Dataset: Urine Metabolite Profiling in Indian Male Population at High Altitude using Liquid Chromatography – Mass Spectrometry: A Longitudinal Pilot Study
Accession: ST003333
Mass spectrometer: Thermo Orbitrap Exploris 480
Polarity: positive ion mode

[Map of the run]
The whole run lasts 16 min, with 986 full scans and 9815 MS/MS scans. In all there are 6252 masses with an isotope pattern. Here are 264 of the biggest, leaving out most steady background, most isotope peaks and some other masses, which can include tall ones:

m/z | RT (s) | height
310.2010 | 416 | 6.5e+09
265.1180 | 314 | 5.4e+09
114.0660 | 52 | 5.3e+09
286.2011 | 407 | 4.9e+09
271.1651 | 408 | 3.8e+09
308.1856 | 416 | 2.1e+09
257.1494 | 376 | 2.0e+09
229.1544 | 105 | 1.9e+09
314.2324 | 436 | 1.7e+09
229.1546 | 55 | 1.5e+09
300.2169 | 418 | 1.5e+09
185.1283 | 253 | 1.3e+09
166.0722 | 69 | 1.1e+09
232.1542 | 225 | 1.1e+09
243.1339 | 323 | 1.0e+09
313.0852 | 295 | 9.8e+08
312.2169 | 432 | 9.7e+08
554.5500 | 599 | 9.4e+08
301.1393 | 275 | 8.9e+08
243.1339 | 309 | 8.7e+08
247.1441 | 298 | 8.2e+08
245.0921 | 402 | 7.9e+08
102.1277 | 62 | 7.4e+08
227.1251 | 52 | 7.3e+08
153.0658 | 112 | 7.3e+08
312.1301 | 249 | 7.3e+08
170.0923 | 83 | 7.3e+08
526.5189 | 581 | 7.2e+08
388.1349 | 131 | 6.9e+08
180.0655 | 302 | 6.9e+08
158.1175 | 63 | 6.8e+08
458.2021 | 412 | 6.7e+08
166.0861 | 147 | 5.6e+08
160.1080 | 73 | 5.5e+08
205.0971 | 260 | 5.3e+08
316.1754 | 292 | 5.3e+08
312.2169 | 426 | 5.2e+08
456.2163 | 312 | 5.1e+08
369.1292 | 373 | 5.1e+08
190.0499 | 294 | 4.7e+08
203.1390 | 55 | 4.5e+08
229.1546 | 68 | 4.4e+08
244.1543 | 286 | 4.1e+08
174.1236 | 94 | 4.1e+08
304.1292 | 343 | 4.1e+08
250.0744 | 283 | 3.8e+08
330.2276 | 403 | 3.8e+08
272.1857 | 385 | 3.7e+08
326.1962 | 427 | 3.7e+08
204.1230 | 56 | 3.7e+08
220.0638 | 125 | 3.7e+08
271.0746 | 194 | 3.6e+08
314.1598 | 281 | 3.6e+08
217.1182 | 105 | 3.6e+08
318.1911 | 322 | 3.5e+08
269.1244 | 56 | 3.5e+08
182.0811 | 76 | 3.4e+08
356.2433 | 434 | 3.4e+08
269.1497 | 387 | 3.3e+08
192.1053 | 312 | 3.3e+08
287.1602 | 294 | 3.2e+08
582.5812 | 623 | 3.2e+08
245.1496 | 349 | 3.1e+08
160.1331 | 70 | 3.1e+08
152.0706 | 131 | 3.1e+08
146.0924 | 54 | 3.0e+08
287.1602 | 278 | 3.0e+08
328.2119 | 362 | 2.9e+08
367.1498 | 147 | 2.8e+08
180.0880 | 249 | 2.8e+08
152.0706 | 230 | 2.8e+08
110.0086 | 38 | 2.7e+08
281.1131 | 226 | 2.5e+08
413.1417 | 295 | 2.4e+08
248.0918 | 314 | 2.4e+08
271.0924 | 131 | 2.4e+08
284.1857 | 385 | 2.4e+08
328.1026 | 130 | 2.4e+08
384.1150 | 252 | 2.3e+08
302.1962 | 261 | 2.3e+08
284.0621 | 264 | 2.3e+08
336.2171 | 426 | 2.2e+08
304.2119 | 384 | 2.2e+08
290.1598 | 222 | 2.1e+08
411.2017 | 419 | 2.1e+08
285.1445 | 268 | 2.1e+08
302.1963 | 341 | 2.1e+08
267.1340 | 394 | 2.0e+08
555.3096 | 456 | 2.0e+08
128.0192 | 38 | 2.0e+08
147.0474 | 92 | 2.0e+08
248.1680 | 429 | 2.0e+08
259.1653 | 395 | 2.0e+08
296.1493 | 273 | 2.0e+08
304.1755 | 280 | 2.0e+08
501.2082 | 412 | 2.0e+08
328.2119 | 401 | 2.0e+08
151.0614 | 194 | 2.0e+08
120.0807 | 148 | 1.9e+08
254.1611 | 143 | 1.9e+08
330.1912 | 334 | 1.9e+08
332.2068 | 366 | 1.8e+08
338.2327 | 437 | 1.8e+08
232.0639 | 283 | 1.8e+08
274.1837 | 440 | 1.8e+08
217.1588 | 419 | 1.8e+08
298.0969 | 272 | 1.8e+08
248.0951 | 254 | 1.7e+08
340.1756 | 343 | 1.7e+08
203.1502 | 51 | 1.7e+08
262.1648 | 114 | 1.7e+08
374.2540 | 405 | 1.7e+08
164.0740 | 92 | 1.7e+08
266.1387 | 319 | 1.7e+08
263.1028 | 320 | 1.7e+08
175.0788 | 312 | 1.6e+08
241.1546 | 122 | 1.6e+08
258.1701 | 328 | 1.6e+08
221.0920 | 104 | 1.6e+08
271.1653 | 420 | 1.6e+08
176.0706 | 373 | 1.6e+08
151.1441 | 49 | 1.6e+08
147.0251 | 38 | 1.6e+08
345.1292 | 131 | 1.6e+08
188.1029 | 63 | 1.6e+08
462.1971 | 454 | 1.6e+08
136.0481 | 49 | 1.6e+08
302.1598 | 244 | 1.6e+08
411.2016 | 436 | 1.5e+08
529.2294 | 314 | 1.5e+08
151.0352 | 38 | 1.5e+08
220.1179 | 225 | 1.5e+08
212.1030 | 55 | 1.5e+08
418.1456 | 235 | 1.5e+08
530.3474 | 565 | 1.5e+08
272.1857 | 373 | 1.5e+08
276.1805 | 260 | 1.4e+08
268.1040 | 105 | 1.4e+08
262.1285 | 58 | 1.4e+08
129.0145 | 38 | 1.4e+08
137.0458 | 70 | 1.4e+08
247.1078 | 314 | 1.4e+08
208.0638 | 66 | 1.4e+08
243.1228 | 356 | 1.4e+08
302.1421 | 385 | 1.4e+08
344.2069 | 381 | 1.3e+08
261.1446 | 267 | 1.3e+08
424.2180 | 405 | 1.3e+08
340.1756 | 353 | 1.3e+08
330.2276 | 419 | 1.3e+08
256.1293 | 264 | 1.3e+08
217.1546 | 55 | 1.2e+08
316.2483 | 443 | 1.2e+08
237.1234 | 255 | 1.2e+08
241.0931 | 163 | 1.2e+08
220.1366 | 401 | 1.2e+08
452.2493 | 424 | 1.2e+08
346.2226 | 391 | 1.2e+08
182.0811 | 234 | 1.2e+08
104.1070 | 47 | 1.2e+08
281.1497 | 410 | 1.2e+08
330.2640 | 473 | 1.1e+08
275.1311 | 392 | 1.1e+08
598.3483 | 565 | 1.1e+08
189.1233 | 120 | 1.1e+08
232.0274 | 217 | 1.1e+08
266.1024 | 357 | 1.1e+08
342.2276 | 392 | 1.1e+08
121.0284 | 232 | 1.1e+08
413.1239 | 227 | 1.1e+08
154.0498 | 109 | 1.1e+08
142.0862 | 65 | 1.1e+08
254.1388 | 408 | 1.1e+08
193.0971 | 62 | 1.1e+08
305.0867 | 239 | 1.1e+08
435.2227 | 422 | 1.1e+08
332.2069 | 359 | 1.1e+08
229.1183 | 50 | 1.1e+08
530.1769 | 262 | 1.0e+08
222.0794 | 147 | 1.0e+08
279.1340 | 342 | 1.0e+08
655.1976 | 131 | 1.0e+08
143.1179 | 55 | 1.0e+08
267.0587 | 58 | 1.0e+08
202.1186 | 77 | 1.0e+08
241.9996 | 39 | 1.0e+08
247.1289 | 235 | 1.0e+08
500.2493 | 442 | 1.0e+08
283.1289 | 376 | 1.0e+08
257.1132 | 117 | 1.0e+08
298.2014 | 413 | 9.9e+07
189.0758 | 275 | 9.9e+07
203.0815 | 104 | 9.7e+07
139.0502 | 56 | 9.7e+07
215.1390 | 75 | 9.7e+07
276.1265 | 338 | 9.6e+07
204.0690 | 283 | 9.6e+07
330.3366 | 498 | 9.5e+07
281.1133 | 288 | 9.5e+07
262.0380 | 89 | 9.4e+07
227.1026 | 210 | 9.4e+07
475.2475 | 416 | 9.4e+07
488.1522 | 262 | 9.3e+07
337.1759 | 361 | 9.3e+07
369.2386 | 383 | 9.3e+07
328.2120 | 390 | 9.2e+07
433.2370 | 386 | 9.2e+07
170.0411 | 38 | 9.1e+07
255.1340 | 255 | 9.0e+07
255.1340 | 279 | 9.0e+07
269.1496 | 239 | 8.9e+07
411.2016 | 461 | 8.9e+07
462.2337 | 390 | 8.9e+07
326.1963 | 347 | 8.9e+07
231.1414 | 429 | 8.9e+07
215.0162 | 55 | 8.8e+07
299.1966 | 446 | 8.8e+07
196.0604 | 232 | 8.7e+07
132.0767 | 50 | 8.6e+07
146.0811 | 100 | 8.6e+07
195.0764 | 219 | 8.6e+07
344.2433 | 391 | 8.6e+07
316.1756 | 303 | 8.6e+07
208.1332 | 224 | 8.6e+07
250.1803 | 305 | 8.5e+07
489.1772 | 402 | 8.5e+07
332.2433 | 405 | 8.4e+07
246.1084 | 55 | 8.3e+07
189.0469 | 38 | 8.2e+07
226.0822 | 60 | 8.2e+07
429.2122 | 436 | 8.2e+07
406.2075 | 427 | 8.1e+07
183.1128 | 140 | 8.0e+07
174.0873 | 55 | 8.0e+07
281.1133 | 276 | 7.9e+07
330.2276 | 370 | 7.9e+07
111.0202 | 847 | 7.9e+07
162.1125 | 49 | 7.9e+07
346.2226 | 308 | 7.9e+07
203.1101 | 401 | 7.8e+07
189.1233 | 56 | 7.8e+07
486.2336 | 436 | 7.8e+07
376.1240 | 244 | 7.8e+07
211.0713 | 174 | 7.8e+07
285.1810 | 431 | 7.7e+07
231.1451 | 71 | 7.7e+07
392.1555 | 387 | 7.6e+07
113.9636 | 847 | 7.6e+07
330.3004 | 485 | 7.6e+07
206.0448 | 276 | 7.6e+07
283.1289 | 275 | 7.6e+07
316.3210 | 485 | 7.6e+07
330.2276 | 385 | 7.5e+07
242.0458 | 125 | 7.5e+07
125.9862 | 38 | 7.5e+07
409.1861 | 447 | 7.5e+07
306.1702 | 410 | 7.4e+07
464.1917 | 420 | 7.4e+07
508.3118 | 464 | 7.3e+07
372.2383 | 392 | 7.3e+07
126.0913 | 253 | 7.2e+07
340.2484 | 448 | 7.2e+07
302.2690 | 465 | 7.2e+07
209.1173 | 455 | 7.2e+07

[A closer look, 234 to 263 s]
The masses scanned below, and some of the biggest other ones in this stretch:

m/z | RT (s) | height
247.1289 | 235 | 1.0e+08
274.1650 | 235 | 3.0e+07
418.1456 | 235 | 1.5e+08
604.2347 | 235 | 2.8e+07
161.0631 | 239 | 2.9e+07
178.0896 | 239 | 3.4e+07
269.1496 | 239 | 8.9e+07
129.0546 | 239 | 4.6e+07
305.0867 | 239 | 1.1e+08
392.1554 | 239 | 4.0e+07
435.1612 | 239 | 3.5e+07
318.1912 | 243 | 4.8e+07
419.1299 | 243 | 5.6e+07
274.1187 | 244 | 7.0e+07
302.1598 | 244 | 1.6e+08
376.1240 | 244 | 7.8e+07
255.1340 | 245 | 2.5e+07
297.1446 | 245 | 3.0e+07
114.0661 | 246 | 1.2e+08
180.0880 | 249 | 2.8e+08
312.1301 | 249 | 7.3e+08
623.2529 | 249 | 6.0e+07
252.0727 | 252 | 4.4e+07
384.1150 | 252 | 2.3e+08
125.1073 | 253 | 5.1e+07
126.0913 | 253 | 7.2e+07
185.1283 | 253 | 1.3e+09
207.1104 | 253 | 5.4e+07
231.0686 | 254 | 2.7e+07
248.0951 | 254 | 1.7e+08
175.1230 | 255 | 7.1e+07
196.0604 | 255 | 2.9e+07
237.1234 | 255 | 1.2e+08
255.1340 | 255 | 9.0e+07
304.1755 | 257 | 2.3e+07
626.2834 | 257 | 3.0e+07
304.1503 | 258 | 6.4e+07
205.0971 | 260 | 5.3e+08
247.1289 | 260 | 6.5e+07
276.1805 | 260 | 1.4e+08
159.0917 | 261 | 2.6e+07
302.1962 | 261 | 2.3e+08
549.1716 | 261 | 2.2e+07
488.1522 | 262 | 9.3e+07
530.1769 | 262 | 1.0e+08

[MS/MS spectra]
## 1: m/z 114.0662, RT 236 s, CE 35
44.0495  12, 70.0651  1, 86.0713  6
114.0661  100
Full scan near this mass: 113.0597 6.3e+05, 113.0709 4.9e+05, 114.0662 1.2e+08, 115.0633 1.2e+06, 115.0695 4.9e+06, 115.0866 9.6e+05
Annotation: Losses from the precursor: CO to 86.0713. Likely formula C4H7N3O ([M+H]+, ion C4H8N3O+). (p = 0.83).
Ranked candidates for C4H7N3O [M+H]+: Creatinine, CN1CC(=O)NC1=N 0.36; something else 0.64

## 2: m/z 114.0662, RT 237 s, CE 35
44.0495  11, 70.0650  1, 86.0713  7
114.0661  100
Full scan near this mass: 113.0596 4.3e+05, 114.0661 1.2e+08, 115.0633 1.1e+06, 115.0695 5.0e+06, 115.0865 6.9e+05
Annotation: Losses from the precursor: CO to 86.0713. Likely formula C4H7N3O ([M+H]+, ion C4H8N3O+). (p = 0.84).
Ranked candidates for C4H7N3O [M+H]+: Creatinine, CN1CC(=O)NC1=N 0.36; something else 0.64

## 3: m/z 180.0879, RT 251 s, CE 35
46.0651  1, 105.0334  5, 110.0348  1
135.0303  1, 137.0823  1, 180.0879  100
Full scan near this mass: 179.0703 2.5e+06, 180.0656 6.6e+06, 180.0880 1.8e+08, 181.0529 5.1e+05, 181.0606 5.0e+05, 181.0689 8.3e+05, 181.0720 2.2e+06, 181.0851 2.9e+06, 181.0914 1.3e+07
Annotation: Losses from the precursor: HNCO to 137.0823, C2H7N to 135.0303. Composition C7H10N5O+; not identified further. May be an in-source fragment.

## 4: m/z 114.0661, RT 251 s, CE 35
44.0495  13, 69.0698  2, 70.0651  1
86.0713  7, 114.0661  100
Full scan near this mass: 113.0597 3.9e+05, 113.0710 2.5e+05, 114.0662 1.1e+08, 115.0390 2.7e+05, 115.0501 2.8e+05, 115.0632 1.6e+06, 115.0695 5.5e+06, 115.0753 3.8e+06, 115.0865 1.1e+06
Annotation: Losses from the precursor: CO to 86.0713. Likely Creatinine, CN1CC(=O)NC1=N (C4H7N3O, [M+H]+). (p = 0.79).
Ranked candidates for C4H7N3O [M+H]+: Creatinine, CN1CC(=O)NC1=N 0.79; something else 0.21

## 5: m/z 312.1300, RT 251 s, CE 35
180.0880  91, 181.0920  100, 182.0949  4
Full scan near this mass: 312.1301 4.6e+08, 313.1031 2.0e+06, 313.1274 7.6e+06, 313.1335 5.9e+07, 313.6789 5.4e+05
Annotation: Losses from the precursor: C5H8O4 to 180.0880. Composition C12H18N5O5+; not identified further.

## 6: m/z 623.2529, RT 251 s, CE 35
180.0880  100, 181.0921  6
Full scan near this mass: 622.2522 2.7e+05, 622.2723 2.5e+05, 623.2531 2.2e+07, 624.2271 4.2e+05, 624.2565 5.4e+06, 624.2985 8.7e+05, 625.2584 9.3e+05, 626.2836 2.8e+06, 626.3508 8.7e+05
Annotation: [2M+H]+ of C12H17N5O5; a weak lead is N2,N2-Dimethylguanosine, CN(C)c1nc2c(ncn2C2OC(CO)C(O)C2O)c(=O)[nH]1 or something close to it. This ion alone may not settle the call. (p = 0.65)

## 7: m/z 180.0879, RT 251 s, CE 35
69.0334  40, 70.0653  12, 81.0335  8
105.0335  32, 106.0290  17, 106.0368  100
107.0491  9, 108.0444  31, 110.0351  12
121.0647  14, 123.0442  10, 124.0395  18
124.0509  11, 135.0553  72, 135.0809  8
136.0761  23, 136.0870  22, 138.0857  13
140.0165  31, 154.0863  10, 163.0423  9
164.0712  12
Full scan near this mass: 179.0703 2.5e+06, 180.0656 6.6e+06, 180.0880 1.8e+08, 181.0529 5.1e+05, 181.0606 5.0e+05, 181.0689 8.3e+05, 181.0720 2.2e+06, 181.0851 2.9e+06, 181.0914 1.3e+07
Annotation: Appears at about the same time as scan 5, which has this ion among its fragments, so it may be a piece broken off in the ion source. Going by this scan only: Composition C7H10N5O+; not identified further. This scan alone may not settle the call.

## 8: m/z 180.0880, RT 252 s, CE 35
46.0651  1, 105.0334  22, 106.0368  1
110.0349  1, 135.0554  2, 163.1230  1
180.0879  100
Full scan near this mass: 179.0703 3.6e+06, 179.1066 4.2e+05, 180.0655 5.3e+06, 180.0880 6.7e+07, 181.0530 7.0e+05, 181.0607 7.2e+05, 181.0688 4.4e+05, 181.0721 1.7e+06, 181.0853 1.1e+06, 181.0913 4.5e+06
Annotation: Comes out with scan 5, which has this ion among its fragments, so it may be a piece broken off in the ion source. Going by this scan only: Composition C7H10N5O+; not identified further. May be an in-source fragment.

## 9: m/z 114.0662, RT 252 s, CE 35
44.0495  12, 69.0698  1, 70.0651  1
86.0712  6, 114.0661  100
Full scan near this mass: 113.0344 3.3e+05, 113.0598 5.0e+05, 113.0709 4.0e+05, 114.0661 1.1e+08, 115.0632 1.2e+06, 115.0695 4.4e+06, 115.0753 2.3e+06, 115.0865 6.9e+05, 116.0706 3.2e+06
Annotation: Losses from the precursor: CO to 86.0712. Likely Creatinine, CN1CC(=O)NC1=N (C4H7N3O, [M+H]+). (p = 0.79).
Ranked candidates for C4H7N3O [M+H]+: Creatinine, CN1CC(=O)NC1=N 0.79; something else 0.21

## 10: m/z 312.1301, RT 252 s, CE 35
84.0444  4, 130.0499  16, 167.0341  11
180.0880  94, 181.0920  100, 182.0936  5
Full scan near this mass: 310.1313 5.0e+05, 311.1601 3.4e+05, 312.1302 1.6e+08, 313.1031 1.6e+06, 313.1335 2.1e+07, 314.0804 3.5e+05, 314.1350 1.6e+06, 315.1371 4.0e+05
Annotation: Comes out with scan 6, and the two masses fit one molecule, C12H17N5O5, as [2M+H]+ there and [M+H]+ here. The ion is then C12H18N5O5+.

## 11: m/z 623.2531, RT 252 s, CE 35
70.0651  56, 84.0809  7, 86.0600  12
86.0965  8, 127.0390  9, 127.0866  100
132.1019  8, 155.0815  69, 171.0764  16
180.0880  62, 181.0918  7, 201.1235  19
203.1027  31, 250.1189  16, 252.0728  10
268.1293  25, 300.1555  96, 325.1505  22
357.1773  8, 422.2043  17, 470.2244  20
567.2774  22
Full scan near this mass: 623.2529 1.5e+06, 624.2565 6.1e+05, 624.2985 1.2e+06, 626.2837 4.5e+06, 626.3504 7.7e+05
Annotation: [2M+H]+ of C12H17N5O5; a weak lead is N2,N2-Dimethylguanosine, CN(C)c1nc2c(ncn2C2OC(CO)C(O)C2O)c(=O)[nH]1 or something close to it. This ion alone may not settle the call. (p = 0.65)

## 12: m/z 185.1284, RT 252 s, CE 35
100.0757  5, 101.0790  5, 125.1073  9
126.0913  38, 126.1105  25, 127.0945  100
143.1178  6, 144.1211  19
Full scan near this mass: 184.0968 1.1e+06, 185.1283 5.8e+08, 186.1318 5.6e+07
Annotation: Composition C9H17N2O2+; not identified further. This scan alone may not settle the call. Some main peaks are unassigned, so the spectrum may be mixed.

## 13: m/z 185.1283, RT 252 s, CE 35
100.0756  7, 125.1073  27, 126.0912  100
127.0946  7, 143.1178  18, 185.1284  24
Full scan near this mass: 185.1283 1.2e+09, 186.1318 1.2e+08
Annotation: Composition C9H17N2O2+; not identified further. (p = 1.00) Likely class: Pyrrolidines.

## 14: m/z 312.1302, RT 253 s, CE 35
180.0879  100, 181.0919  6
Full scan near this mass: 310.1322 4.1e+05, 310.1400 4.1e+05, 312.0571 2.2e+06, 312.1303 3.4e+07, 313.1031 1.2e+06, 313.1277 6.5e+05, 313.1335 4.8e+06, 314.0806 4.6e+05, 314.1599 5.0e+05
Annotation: Appears at about the same time as scan 6, and together they fit one molecule, C12H17N5O5, as [2M+H]+ there and [M+H]+ here. Losses from the precursor: C5H8O4 to 180.0879. [M+H]+ of C12H17N5O5; a weak lead is N2,N2-Dimethylguanosine, CN(C)c1nc2c(ncn2C2OC(CO)C(O)C2O)c(=O)[nH]1 or something close to it. (p = 0.70).
Ranked candidates for C12H17N5O5 [M+H]+: N2,N2-Dimethylguanosine, CN(C)c1nc2c(ncn2C2OC(CO)C(O)C2O)c(=O)[nH]1 0.23; CCNc1nc2c(=O)[nH]cnc2n1C1OC(CO)C(O)C1O 0.03; OCCNc1ncnc2c1ncn2C1OC(CO)C(O)C1O 0.03; something else 0.71

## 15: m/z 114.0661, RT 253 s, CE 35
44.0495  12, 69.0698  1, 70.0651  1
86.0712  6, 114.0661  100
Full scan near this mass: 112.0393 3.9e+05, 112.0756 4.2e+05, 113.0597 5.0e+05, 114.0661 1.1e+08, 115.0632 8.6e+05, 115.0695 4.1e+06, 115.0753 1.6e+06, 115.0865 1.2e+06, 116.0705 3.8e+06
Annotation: Losses from the precursor: CO to 86.0712. Likely formula C4H7N3O ([M+H]+, ion C4H8N3O+). (p = 0.87).
Ranked candidates for C4H7N3O [M+H]+: Creatinine, Cn1cc(O)nc1N 0.20; something else 0.80

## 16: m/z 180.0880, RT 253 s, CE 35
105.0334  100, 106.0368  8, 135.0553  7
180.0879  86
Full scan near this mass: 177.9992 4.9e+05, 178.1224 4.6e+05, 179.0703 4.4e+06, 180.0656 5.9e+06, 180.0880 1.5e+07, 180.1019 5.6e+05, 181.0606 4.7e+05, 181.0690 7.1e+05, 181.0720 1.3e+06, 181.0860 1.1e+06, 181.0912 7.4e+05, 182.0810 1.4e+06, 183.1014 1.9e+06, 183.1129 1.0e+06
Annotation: Elutes with scan 5, which has this ion among its fragments, so it may be a piece broken off in the ion source. From this scan alone: Composition C7H10N5O+; not identified further. May be an in-source fragment.

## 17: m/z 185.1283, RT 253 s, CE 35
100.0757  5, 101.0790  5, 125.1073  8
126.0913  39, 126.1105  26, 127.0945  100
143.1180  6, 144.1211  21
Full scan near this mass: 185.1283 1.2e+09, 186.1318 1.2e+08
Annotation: Composition C9H17N2O2+; not identified further. This scan alone may not settle the call. Some main peaks are unassigned, so the spectrum may be mixed.

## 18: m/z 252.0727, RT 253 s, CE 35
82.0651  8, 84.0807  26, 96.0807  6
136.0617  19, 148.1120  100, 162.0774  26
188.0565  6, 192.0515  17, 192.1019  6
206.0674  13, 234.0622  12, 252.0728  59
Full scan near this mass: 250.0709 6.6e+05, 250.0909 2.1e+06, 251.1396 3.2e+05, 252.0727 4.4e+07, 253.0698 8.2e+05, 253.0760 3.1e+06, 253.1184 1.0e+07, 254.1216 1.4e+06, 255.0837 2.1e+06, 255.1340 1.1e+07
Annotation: Losses from the precursor: H2O to 234.0622, CH2O2 to 206.0674, C2H4O2 to 192.0515. Tentative composition C9H10N5O4+.

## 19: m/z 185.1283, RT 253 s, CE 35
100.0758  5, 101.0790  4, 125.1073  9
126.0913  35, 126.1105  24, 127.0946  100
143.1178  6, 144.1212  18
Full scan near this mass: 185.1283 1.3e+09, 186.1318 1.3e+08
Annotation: Composition C9H17N2O2+; not identified further. This scan alone may not settle the call. Some main peaks are unassigned, so the spectrum may be mixed.

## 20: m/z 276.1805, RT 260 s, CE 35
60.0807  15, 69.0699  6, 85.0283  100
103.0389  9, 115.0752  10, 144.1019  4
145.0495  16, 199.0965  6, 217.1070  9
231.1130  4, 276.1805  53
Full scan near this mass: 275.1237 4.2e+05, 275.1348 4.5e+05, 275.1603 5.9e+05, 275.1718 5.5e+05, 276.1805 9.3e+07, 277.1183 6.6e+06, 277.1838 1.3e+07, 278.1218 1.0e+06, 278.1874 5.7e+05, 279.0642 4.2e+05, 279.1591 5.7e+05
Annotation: acylcarnitine; CAR 6:0;O; C13H25NO5; [M+H]+.

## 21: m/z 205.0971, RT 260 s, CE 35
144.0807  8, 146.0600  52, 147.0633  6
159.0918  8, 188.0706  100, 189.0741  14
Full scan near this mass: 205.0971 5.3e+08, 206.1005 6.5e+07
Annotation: [M+H]+, C11H12N2O2, NC(Cc1c[nH]c2ccccc12)C(=O)O, Tryptophan [level 2] The isomer O=C(O)CNCc1c[nH]c2ccccc12 fits about as well.

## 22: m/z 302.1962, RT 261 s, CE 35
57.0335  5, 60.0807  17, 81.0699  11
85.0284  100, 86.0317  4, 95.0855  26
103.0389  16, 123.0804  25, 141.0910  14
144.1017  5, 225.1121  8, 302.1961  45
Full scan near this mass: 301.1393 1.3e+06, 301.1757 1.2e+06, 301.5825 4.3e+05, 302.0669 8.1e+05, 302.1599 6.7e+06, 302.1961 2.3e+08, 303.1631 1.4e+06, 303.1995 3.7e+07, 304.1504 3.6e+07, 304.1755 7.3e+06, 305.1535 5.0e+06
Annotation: Fragments are those of a acylcarnitine. Mass fits CAR 8:1;O, C15H27NO5, as [M+H]+.

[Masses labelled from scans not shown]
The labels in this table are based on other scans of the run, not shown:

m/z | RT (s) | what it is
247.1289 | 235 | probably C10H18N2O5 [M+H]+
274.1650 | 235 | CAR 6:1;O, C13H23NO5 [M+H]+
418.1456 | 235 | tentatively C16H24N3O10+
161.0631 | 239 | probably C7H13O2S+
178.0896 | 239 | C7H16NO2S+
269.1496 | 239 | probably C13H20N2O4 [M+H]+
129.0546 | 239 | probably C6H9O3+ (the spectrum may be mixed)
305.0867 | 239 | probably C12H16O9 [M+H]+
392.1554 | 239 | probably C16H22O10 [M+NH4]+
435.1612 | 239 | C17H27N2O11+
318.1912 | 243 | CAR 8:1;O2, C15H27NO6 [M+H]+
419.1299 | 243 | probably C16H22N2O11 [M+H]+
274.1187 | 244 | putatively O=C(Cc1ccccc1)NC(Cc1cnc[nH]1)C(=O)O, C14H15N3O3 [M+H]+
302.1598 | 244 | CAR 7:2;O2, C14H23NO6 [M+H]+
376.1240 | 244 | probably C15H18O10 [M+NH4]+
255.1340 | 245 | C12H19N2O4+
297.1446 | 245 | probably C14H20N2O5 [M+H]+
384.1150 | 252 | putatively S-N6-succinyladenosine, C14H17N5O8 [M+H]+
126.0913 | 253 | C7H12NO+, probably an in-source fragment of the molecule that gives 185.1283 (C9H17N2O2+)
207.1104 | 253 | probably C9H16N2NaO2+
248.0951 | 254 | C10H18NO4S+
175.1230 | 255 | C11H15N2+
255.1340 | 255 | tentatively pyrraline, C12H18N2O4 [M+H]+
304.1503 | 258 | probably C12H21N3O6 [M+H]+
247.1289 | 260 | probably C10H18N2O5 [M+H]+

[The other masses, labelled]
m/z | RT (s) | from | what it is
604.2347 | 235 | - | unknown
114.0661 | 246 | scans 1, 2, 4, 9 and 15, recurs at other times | likely Creatinine, C4H7N3O [M+H]+ (perhaps background, or a peak's tail)
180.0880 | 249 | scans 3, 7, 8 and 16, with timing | C7H10N5O+, probably an in-source fragment of the molecule that gives 312.1301 (tentatively N2,N2-Dimethylguanosine or an isomer)
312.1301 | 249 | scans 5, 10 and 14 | tentatively N2,N2-Dimethylguanosine or an isomer, C12H17N5O5 [M+H]+
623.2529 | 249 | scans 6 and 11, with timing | probably [2M+H]+ of the molecule that gives 312.1301 (tentatively N2,N2-Dimethylguanosine or an isomer)
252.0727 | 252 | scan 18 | tentatively C9H10N5O4+
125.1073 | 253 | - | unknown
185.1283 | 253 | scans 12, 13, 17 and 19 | probably C9H17N2O2+ (the spectrum may be mixed)
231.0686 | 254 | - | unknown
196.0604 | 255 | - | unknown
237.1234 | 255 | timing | probably [M+H-H2O]+ of the molecule that gives 255.1340 (tentatively pyrraline)
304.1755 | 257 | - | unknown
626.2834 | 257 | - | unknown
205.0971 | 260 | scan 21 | putatively Tryptophan or an isomer, C11H12N2O2 [M+H]+
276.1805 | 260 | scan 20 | CAR 6:0;O, C13H25NO5 [M+H]+
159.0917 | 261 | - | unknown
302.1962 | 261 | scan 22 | CAR 8:1;O, C15H27NO5 [M+H]+
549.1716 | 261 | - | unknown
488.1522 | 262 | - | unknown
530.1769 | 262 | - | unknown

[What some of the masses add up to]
- At 249 s, 3 masses probably come from one molecule, tentatively N2,N2-Dimethylguanosine or an isomer (C12H17N5O5): 312.1301 [M+H]+, 623.2529 [2M+H]+ and 180.0880 fragment.
- At 255 s, 2 masses probably come from one molecule, tentatively pyrraline (C12H18N2O4): 255.1340 [M+H]+ and 237.1234 [M+H-H2O]+.